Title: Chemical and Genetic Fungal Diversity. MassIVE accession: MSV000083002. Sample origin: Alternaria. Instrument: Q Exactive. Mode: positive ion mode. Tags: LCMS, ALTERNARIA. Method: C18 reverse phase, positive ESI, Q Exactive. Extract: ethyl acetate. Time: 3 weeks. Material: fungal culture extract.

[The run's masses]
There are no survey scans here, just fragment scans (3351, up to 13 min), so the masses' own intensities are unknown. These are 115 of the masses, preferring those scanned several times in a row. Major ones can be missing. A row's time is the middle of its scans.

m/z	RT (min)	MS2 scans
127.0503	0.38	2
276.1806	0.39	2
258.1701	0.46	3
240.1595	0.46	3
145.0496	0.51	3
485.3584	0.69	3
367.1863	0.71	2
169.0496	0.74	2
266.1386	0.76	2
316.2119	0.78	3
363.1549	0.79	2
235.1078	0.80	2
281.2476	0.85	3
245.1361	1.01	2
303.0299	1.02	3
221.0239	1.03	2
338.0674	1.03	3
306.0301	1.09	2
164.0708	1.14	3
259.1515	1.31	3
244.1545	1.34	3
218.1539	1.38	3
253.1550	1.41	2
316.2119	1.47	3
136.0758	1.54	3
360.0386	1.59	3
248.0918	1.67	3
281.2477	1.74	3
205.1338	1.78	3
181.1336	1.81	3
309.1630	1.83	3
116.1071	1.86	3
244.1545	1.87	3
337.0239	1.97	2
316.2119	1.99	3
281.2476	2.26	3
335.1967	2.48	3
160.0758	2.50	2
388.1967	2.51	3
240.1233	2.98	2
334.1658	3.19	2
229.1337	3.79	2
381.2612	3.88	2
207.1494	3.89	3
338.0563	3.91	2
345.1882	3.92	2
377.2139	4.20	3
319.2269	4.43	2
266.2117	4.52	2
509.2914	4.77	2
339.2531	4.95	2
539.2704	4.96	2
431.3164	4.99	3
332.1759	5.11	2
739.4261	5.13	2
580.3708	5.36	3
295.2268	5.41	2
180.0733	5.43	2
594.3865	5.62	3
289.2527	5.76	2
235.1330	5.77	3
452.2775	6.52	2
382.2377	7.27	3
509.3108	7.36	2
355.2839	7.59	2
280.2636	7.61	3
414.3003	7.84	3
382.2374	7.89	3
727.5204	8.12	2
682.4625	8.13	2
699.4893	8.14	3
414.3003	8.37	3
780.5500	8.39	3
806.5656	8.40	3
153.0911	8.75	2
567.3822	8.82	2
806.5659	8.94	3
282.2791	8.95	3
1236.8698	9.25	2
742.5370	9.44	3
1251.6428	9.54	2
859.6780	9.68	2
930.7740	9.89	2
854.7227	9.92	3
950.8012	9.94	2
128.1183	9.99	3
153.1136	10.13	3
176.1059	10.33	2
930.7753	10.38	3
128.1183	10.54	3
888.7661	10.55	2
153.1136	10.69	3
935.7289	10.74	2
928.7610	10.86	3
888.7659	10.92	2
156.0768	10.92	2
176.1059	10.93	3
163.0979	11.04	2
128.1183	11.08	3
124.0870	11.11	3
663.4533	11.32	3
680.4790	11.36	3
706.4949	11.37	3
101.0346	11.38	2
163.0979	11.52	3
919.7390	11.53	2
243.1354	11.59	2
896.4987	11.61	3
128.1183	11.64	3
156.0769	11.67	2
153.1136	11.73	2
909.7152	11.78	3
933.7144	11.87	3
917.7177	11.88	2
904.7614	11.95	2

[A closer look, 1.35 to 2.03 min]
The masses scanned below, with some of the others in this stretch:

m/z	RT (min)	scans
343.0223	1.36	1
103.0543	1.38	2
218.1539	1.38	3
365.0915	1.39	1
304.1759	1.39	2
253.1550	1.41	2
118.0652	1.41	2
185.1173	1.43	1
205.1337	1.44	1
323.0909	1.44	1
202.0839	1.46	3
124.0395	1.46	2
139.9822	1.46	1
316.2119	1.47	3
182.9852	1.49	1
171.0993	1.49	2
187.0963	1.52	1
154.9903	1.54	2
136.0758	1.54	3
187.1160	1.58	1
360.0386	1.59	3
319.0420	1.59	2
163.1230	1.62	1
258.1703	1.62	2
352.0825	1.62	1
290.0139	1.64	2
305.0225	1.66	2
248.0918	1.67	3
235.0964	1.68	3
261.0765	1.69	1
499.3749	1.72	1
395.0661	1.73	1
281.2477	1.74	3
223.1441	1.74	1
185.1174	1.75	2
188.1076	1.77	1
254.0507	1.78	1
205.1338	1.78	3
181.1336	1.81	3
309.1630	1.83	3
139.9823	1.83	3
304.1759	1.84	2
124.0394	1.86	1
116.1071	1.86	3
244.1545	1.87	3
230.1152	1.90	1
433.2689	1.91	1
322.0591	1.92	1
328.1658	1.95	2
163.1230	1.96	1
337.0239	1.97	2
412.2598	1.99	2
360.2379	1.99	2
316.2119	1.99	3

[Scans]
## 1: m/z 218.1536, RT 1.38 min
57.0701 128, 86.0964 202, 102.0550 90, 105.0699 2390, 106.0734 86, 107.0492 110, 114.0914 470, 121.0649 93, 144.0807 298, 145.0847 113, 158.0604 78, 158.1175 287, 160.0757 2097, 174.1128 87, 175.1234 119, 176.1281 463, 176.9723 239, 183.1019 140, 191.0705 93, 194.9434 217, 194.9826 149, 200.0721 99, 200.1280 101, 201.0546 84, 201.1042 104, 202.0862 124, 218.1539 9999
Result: Likely formula C14H19NO ([M+H]+, ion C14H20NO+). Estimated probability 0.70.
Fragment ions: 57.0701 = C4H9+; 86.0964 = C5H12N+; 105.0699 = C8H9+; 107.0492 = C7H7O+; 114.0914 = C6H12NO+; 144.0807 = C10H10N+; 160.0757 = C10H10NO+; 218.1539 = precursor
Ranked candidates: 0.09 2-methyl-1-[(1S)-1-phenylethyl]piperidin-4-one, CC1CC(=O)CCN1C(C)c1ccccc1 as [M+H]+; 0.06 6-(2-phenylethylamino)hexanoic acid, O=C(O)CCCCCNCCc1ccccc1 as [M+H-H2O]+; 0.85 none of these

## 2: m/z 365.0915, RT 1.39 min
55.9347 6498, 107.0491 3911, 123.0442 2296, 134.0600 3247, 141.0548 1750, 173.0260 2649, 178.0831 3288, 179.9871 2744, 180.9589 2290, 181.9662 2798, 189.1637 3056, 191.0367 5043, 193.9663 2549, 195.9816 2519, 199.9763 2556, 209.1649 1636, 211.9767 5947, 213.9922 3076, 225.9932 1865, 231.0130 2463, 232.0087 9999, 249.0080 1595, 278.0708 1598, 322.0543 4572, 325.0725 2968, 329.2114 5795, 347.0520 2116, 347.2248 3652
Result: Reads as iron adduct ion (FeC16H23NO5+). Estimated probability 0.57.

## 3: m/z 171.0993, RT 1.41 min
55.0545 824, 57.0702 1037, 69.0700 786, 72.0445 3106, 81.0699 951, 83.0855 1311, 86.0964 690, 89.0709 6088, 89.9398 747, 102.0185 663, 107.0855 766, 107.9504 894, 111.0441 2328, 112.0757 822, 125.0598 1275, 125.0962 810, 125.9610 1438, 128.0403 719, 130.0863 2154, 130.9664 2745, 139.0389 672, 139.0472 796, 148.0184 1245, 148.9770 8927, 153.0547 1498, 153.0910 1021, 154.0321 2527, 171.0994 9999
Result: By mass alone: 130.0863 C6H12NO2+, 125.0598 C7H9O2+, 112.0757 C6H10NO+, 111.0441 C6H7O2+, 57.0702 C4H9+.

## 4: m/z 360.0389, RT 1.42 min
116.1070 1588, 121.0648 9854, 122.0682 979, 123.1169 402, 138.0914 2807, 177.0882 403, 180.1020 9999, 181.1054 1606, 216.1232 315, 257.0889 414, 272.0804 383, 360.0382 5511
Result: By mass alone: 138.0914 C8H12NO+, 121.0648 C8H9O+, 116.1070 C6H14NO+.

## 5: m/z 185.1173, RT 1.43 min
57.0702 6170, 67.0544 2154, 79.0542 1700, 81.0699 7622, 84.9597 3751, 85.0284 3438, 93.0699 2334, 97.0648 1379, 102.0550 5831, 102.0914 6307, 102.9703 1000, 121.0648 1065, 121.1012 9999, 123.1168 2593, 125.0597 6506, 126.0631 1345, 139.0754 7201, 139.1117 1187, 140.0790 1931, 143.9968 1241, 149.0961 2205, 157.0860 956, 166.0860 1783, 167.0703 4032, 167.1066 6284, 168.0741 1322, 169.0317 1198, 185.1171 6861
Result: Likely formula C10H16O3 ([M+H]+, ion C10H17O3+). Estimated probability 0.87.
Fragment ions: 57.0702 = C4H9+; 67.0544 = C5H7+; 79.0542 = C6H7+; 81.0699 = C6H9+; 85.0284 = C4H5O2+; 93.0699 = C7H9+; 97.0648 = C6H9O+; 121.0648 = C8H9O+; 121.1012 = C9H13+; 123.1168 = C9H15+; 125.0597 = C7H9O2+; 139.0754 = C8H11O2+; 139.1117 = C9H15O+; 149.0961 = C10H13O+; 157.0860 = C8H13O3+; 167.1066 = C10H15O2+; 185.1171 = precursor

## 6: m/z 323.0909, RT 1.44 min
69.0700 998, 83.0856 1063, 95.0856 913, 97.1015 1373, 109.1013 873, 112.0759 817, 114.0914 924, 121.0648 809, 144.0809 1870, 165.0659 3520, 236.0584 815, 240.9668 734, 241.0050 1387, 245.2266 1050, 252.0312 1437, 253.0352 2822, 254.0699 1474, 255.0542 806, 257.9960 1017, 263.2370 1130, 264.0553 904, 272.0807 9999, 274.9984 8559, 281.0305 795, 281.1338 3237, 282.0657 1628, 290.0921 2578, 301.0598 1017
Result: By mass alone: 144.0809 C10H10N+, 121.0648 C8H9O+, 114.0914 C6H12NO+, 112.0759 C6H10NO+, 109.1013 C8H13+, 97.1015 C7H13+, 95.0856 C7H11+, 83.0856 C6H11+, 69.0700 C5H9+.

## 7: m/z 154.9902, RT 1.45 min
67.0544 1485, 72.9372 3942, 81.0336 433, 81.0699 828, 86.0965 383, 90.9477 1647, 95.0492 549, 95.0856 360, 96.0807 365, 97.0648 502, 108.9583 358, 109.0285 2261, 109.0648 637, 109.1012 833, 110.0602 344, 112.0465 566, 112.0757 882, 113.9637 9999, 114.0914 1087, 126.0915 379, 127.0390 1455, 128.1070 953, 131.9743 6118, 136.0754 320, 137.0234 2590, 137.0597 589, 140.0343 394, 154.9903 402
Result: Reads as iron adduct ion (FeC4H7N2O+). Estimated probability 0.93.

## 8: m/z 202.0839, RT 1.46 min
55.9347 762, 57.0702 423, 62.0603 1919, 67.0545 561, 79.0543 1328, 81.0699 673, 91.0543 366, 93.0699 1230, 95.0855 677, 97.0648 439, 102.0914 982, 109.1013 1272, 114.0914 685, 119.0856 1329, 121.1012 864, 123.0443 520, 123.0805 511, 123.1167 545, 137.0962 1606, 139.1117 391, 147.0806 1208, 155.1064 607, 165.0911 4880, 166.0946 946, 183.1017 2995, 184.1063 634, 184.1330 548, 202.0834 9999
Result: Composition C10H13NNaO2+; not identified further. Another ion of the same compound would help confirm this. Estimated probability 0.93.
Fragment ions: 57.0702 = C4H9+; 62.0603 = C2H8NO+; 67.0545 = C5H7+; 79.0543 = C6H7+; 81.0699 = C6H9+; 91.0543 = C7H7+; 93.0699 = C7H9+; 95.0855 = C7H11+; 97.0648 = C6H9O+; 109.1013 = C8H13+; 114.0914 = C6H12NO+; 119.0856 = C9H11+; 121.1012 = C9H13+; 123.0443 = C7H7O2+; 123.0805 = C8H11O+; 137.0962 = C9H13O+; 147.0806 = C10H11O+; 165.0911 = C10H13O2+; 202.0834 = precursor

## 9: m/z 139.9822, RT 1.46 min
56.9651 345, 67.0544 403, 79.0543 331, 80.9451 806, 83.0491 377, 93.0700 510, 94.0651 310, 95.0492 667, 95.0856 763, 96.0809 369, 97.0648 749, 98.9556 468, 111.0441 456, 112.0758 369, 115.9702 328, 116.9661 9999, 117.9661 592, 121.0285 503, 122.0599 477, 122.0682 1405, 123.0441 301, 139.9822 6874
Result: Unassigned.

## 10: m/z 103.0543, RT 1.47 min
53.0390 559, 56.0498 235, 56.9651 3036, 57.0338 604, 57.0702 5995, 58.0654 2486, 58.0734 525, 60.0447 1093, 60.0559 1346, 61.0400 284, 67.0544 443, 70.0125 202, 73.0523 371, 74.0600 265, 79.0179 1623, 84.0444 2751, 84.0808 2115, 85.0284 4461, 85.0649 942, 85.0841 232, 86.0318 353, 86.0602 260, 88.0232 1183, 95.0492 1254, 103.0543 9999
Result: No annotation.

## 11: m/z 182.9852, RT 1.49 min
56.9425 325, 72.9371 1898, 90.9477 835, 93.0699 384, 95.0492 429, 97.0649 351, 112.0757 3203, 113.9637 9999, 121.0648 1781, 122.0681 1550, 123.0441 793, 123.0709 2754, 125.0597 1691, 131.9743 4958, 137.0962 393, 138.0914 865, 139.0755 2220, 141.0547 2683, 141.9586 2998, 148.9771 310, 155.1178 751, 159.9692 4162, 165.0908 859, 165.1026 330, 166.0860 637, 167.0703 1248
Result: Reads as iron adduct ion (FeC5H7N2O2+). This scan alone may not settle the call. Estimated probability 0.92.

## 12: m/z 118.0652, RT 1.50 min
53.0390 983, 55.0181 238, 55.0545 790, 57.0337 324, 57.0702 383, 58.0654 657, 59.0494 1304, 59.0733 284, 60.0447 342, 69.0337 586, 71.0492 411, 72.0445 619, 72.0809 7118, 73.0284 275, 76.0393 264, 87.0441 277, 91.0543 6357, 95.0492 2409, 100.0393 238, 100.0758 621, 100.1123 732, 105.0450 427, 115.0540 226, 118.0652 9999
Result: Tentative composition C8H8N+.

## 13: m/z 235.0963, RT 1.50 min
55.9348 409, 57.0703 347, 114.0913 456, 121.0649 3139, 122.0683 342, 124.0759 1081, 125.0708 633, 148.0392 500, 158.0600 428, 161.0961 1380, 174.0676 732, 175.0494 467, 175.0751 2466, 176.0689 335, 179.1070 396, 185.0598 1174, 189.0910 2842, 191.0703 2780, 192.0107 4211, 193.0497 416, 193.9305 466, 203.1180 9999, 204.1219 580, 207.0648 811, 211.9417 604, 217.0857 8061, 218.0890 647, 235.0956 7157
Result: Likely formula C13H14O4 ([M+H]+, ion C13H15O4+). Estimated probability 0.93.
Fragment ions: 121.0649 = C8H9O+; 161.0961 = C11H13O+; 175.0751 = C11H11O2+; 185.0598 = C12H9O2+; 189.0910 = C12H13O2+; 191.0703 = C11H11O3+; 193.0497 = C10H9O4+; 207.0648 = C11H11O4+; 217.0857 = C13H13O3+; 235.0956 = precursor

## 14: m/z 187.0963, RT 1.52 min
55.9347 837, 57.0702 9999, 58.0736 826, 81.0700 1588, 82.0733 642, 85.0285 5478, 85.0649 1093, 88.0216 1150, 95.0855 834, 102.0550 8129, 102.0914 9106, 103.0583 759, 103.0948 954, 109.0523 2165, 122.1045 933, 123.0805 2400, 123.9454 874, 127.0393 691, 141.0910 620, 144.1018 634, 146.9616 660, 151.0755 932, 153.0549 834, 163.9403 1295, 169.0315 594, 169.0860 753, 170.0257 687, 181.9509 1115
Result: Likely formula C9H14O4 ([M+H]+, ion C9H15O4+). Much of the strong signal is not assigned to this ion.

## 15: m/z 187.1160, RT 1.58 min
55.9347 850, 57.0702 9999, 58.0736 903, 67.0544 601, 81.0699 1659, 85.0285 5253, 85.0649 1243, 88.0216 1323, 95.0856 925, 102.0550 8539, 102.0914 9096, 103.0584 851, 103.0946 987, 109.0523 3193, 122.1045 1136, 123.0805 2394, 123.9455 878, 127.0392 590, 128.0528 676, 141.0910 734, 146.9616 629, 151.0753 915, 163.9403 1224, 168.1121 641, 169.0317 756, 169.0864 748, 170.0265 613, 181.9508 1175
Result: Composition C9H16NO3+; not identified further. The selected precursor is its M+1 isotope peak. Estimated probability 0.97.

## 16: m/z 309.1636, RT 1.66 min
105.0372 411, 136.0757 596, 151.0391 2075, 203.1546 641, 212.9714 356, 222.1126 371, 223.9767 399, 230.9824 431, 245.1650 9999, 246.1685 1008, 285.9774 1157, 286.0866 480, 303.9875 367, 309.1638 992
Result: Tentative composition C16H25N2O2S+. Estimated probability 0.51.
Fragment ions: 105.0372 = C4H9OS+; 136.0757 = C8H10NO+; 203.1546 = C13H19N2+; 245.1650 = C15H21N2O+; 309.1638 = precursor

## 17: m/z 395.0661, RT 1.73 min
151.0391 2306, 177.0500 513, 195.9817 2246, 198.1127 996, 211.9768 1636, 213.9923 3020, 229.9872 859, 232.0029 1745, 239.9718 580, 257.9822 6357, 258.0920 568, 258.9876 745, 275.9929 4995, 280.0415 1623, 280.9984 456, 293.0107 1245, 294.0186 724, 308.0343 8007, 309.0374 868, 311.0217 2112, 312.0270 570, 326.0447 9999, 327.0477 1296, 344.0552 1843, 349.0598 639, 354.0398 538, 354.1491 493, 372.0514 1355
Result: Candidate ion formulas, none certain: C15H15N4O7S+, score 0.48.

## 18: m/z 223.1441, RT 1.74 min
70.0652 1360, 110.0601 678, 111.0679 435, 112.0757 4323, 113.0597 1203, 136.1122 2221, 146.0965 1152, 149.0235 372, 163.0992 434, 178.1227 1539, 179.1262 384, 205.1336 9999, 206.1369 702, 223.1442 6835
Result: Composition C12H19N2O2+; not identified further. Estimated probability 0.94.
Fragment ions: 70.0652 = C4H8N+; 110.0601 = C6H8NO+; 112.0757 = C6H10NO+; 113.0597 = C6H9O2+; 136.1122 = C9H14N+; 146.0965 = C10H12N+; 178.1227 = C11H16NO+; 205.1336 = C12H17N2O+; 223.1442 = precursor

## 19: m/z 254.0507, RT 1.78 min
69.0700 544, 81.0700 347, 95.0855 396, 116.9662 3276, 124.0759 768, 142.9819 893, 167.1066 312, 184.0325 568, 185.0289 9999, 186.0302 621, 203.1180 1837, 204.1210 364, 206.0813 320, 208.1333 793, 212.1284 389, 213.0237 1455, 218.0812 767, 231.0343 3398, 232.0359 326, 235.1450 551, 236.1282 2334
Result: Unknown.

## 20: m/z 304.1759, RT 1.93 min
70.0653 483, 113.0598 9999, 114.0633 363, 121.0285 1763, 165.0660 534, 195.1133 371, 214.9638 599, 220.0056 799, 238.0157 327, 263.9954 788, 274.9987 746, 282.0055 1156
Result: Tentatively C=C(C)C(=O)OCCOCCOCCOC(=O)C(=C)C (C14H22O6, [M+NH4]+). Estimated probability 0.68. Likely class: Carboxylic acids and derivatives.
Fragment ions: 113.0598 = C6H9O2+; 121.0285 = C7H5O2+
Ranked candidates for C14H22O6 [M+NH4]+: 0.68 C=C(C)C(=O)OCCOCCOCCOC(=O)C(=C)C; 0.32 none of these

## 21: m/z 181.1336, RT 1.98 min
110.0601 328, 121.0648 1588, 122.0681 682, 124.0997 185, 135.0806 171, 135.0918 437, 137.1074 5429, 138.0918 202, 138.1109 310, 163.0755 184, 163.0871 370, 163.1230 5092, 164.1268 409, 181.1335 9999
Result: Likely formula C10H16N2O ([M+H]+, ion C10H17N2O+). Estimated probability 0.81.
Fragment ions: 110.0601 = C6H8NO+; 121.0648 = C8H9O+; 135.0918 = C8H11N2+; 137.1074 = C8H13N2+; 163.1230 = C10H15N2+; 181.1335 = precursor

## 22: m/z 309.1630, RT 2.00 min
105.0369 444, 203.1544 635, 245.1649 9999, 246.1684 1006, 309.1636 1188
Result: Tentative composition C16H25N2O2S+. Estimated probability 0.51.
Fragment ions: 105.0369 = C4H9OS+; 203.1544 = C13H19N2+; 245.1649 = C15H21N2O+; 309.1636 = precursor

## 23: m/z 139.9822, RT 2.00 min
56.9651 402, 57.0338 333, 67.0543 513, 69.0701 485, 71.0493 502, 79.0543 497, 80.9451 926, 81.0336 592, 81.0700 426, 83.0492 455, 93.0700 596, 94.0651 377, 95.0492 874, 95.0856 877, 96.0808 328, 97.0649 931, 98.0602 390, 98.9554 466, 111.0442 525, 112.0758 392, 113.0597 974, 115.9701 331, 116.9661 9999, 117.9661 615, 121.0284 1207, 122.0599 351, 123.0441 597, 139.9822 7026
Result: No annotation.

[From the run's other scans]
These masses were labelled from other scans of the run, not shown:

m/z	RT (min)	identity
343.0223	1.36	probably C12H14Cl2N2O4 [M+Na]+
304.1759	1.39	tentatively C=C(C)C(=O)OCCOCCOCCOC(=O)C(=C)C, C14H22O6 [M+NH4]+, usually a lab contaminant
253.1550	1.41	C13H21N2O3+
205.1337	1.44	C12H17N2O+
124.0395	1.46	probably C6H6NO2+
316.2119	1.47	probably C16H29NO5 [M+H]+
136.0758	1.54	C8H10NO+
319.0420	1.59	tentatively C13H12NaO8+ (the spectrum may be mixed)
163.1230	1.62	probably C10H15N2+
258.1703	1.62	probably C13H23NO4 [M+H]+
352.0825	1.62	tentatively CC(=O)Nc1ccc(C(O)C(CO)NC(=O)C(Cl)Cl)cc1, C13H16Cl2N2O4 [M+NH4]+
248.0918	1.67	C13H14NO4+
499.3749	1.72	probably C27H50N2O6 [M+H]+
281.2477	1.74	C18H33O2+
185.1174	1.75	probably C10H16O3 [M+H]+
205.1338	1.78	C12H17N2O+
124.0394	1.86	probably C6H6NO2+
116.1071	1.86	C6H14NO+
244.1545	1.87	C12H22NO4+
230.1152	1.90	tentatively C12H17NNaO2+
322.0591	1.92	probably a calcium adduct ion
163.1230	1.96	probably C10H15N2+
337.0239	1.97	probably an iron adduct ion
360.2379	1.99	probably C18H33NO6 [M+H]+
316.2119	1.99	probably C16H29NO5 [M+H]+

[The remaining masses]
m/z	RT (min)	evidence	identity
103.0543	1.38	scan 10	unlabelled
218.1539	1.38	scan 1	probably C14H19NO [M+H]+
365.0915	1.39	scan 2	probably an iron adduct ion
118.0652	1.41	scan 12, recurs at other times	tentatively C8H8N+ (perhaps background, or a peak's tail)
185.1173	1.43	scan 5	probably C10H16O3 [M+H]+
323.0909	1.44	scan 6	unlabelled
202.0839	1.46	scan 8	probably C10H13NNaO2+
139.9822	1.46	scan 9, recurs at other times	unlabelled (perhaps background, or a peak's tail)
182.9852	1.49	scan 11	probably an iron adduct ion
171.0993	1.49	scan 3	unlabelled
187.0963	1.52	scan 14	probably C9H14O4 [M+H]+ (the spectrum may be mixed)
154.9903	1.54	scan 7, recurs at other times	probably an iron adduct ion (perhaps background, or a peak's tail)
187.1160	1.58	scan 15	perhaps an isotope peak of C9H16NO3+
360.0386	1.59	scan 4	unlabelled
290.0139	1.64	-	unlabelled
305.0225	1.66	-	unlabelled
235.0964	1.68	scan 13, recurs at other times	probably C13H14O4 [M+H]+ (perhaps background, or a peak's tail)
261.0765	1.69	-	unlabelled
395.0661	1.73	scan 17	unlabelled
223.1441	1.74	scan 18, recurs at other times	C12H19N2O2+ (perhaps background, or a peak's tail)
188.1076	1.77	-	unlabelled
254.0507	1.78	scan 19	unlabelled
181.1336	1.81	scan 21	probably C10H16N2O [M+H]+
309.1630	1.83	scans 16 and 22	tentatively C16H25N2O2S+
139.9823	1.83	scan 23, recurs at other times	unlabelled (perhaps background, or a peak's tail)
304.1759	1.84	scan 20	tentatively C=C(C)C(=O)OCCOCCOCCOC(=O)C(=C)C, C14H22O6 [M+NH4]+, usually a lab contaminant
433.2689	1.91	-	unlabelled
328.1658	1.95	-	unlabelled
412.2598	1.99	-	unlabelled